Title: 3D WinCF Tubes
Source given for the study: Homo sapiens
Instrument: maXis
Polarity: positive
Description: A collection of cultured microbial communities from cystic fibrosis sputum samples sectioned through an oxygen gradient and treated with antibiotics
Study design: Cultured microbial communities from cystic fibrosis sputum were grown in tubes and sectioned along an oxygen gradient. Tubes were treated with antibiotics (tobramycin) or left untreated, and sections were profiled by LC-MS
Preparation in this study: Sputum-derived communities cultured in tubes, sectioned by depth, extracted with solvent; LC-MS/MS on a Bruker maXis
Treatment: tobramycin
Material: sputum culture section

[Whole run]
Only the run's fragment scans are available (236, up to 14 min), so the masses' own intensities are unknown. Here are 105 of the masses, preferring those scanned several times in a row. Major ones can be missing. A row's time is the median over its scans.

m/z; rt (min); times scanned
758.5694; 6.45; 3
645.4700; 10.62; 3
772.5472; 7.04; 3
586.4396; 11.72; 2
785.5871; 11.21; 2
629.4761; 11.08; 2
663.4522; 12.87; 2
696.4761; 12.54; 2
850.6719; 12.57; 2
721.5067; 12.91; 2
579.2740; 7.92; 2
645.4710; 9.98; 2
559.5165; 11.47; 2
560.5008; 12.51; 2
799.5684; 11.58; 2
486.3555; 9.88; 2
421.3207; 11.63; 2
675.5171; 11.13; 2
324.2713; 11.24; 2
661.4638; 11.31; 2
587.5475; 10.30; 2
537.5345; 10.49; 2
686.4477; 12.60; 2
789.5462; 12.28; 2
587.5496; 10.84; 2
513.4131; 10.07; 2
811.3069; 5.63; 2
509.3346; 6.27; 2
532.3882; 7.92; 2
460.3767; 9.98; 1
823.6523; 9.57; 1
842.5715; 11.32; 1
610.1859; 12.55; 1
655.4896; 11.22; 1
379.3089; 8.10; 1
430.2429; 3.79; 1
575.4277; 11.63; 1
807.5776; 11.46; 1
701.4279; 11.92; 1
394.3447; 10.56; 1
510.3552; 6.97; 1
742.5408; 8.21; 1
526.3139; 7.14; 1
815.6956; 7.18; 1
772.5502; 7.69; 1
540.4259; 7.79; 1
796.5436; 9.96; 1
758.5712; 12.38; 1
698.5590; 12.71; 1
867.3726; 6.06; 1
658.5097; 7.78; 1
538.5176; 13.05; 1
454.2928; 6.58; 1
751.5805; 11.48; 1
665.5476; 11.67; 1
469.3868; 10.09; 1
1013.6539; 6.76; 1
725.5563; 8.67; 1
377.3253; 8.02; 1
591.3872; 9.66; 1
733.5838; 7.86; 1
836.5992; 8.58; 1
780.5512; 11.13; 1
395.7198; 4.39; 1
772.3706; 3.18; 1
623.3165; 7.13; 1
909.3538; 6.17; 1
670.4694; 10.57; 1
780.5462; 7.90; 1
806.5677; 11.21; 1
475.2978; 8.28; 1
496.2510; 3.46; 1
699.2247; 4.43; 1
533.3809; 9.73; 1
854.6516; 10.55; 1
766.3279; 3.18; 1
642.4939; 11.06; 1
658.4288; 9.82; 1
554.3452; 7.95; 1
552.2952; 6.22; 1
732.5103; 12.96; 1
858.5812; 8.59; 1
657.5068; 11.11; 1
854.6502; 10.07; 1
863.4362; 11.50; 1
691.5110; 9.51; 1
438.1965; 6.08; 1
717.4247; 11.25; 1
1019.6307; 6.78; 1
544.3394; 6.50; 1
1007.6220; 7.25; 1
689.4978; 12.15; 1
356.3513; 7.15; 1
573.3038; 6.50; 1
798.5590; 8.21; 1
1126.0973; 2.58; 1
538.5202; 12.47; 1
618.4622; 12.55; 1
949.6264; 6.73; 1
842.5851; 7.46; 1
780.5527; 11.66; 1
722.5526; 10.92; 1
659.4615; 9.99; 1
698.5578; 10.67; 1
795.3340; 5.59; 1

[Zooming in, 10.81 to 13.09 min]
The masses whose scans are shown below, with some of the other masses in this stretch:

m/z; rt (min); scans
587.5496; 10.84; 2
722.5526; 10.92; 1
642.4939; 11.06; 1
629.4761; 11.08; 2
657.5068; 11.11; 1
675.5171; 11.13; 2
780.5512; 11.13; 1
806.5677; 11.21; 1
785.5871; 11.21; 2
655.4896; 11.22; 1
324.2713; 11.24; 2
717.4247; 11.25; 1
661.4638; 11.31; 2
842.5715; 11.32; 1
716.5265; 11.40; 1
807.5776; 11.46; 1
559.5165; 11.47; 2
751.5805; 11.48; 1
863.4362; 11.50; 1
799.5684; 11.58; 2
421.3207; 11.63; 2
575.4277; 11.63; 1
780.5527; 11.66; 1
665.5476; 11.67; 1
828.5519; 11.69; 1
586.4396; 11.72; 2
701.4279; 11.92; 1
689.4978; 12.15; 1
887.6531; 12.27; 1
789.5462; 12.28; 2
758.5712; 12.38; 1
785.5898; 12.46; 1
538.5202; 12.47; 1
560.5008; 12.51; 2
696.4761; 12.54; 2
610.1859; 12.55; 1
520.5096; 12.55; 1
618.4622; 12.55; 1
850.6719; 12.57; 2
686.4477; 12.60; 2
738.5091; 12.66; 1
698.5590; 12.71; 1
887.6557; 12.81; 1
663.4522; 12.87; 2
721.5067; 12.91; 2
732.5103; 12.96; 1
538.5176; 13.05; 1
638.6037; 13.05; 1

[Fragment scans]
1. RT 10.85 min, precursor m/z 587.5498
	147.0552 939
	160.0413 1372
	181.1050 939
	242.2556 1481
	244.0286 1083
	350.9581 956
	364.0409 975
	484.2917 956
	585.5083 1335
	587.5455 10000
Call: Tentative composition C36H72N2NaO2+. This ion alone may not settle the call.

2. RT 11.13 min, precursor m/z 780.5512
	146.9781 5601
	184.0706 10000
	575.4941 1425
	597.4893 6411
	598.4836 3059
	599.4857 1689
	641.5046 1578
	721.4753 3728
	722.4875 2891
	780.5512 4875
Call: Tentative composition C42H80NNaO8P+. (p = 0.90). Class: Glycerophospholipids.
Peak assignments: 780.5512 C42H80NNaO8P+ (precursor) | 721.4753 C39H71NaO8P+ (C3H9N lost) | 597.4893 C39H65O4+

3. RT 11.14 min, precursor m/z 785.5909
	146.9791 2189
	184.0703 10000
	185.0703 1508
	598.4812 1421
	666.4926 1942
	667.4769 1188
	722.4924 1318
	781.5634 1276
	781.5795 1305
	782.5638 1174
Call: Tentative composition C44H83NO8P+. The selected precursor is its M+1 isotope peak.

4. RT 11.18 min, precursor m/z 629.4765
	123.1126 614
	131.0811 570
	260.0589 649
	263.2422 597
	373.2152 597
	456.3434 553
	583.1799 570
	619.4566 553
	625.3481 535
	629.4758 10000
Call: Tentative composition C37H66NaO6+. This ion alone may not settle the call.

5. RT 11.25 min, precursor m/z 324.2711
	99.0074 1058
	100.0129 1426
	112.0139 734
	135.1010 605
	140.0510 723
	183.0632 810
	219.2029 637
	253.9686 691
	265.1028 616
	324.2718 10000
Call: Small ions: 135.1010 C6H15O3+, 99.0074 C4H3O3+. No formula scored well. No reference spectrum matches.

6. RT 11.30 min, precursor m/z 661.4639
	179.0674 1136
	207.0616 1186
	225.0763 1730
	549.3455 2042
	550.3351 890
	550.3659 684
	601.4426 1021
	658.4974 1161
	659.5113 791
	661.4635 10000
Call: Tentative composition C37H66NaO8+. This ion alone may not settle the call.

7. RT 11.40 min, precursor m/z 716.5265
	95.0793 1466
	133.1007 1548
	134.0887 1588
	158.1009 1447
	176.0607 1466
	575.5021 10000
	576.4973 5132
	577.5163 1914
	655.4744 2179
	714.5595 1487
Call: The ion is C39H75NO8P+. (p = 0.93). Class: Glycerophospholipids. A better scan would help confirm this.
Peak assignments: 577.5163 C37H69O4+ | 576.4973 C36H66NO4+ | 575.5021 C37H67O4+ | 133.1007 C10H13+

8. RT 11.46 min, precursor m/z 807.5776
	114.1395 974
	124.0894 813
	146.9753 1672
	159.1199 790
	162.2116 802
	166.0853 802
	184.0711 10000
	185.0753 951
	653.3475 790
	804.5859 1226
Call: Tentative composition C46H81NO8P+. The selected precursor is its M+1 isotope peak. (p = 0.60)

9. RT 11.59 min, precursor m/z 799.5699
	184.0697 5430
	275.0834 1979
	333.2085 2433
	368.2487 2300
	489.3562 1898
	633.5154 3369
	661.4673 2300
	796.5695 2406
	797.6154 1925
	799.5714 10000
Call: No formula scored well. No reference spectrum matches.

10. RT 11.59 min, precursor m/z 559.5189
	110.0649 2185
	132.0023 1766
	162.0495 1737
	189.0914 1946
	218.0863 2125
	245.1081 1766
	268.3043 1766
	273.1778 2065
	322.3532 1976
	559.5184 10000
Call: Tentative composition C34H68N2NaO2+. This ion alone may not settle the call.

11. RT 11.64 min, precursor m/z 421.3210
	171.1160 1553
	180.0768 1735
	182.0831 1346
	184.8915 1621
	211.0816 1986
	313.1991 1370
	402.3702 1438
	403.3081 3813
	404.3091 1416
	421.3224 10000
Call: Mass differences fit H2O to 403.3081. No formula scored well. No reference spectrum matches.

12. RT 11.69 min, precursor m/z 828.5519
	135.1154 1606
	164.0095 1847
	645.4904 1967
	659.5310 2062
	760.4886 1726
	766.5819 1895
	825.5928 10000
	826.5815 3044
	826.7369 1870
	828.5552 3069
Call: Tentative composition C48H79NO8P+. A better scan would help confirm this.

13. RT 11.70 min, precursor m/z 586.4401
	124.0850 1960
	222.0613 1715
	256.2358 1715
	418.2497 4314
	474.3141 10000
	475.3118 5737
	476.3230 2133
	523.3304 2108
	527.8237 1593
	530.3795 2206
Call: Tentative composition C38H56N3O2+. A better scan would help confirm this.

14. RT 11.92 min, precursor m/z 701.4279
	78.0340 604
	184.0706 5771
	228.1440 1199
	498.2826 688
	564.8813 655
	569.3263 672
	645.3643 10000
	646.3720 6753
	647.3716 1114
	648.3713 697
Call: Mass differences fit C4H8 to 645.3643. Small ions: 78.0340 C5H4N+. No formula scored well. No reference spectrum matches.

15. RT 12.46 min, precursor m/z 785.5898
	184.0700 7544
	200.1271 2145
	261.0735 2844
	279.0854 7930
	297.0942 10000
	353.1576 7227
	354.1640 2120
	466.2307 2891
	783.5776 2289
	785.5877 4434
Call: Tentative composition C44H83NO8P+. The selected precursor is its M+1 isotope peak.

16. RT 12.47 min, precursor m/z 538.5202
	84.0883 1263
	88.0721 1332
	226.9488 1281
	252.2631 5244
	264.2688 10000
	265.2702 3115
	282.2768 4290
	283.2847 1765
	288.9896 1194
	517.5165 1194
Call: The fragments point to ceramide: Cer 18:1;O2/16:0, C34H67NO3, [M+H]+.
Peak assignments: 282.2768 C18H36NO+ | 264.2688 C18H34N+

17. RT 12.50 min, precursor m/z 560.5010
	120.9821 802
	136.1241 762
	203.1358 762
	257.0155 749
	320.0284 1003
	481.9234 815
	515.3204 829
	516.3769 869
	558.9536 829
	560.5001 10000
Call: Elutes with scan 16, and together they fit one molecule, C34H67NO3, as [M+H]+ there and [M+Na]+ here. That would make the ion C34H67NNaO3+.

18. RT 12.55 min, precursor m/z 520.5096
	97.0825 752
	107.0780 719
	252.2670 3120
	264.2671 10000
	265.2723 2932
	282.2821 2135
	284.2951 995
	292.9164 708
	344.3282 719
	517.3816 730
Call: Appears at about the same time as scan 16, and the two masses fit one molecule, C34H67NO3, as [M+H]+ there and [M+H-H2O]+ here. ceramide; Cer 18:1;O2/16:0; C34H67NO3; [M+H-H2O]+.
Peak assignments: 284.2951 C18H38NO+ | 264.2671 C18H34N+ | 252.2670 C17H34N+

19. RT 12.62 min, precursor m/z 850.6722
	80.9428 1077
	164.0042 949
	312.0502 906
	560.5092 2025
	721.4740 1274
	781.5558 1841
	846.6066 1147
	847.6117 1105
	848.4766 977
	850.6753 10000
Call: The ion is C48H93NNaO9+. This ion alone may not settle the call.

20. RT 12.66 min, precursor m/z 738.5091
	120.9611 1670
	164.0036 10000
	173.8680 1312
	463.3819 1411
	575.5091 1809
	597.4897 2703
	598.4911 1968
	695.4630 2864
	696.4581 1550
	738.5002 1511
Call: Mass differences fit C3H6 to 696.4581, C2H8NO4P to 597.4897. No formula scored well. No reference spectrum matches.

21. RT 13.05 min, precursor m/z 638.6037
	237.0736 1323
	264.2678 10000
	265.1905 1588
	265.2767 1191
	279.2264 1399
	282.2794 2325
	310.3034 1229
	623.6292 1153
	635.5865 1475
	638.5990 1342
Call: A weak lead: Cer 40:1;O3, C40H79NO4, [M+H]+. (p = 0.57).
Peak assignments: 638.5990 C40H80NO4+ (precursor) | 282.2794 C18H36NO+ | 264.2678 C18H34N+

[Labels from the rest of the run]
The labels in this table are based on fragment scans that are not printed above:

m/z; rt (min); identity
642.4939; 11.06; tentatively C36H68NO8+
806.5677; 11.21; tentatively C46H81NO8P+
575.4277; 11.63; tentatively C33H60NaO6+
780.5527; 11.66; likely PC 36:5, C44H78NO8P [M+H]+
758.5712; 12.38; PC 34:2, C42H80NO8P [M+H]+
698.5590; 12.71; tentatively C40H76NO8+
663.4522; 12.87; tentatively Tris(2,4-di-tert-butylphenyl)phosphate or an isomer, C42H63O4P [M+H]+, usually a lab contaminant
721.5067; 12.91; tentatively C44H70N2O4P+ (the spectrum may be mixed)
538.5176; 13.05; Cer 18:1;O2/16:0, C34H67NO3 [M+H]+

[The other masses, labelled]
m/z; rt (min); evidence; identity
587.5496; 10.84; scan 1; tentatively C36H72N2NaO2+
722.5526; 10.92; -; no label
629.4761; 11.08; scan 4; tentatively C37H66NaO6+
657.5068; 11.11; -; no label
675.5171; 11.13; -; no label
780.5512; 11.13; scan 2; tentatively C42H80NNaO8P+
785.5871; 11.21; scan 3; perhaps an isotope peak of C44H83NO8P+
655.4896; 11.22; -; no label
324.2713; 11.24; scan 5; no label
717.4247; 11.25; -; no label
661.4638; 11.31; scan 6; tentatively C37H66NaO8+
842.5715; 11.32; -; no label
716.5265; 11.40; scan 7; probably C39H75NO8P+
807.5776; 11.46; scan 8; perhaps an isotope peak of C46H81NO8P+
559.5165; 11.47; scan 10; tentatively C34H68N2NaO2+
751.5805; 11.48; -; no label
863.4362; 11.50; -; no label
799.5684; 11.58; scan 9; no label
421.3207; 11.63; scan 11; no label
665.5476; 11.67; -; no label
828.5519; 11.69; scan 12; tentatively C48H79NO8P+
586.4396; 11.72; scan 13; tentatively C38H56N3O2+
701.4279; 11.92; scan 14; no label
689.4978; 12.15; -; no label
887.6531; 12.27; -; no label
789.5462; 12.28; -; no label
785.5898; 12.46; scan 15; perhaps an isotope peak of C44H83NO8P+
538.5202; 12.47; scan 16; Cer 18:1;O2/16:0, C34H67NO3 [M+H]+
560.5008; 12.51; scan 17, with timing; probably [M+Na]+ of the molecule that gives 538.5202 (Cer 18:1;O2/16:0)
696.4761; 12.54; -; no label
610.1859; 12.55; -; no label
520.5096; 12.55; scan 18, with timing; probably [M+H-H2O]+ of the molecule that gives 538.5202 (Cer 18:1;O2/16:0)
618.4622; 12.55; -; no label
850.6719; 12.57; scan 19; probably C48H93NNaO9+
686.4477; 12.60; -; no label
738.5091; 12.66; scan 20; no label
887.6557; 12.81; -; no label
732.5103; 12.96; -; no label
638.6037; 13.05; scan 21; tentatively Cer 40:1;O3, C40H79NO4 [M+H]+

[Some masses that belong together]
- At 12.47 min, 3 masses probably come from one molecule, Cer 18:1;O2/16:0 (C34H67NO3): 538.5202 [M+H]+, 560.5008 [M+Na]+ and 520.5096 [M+H-H2O]+.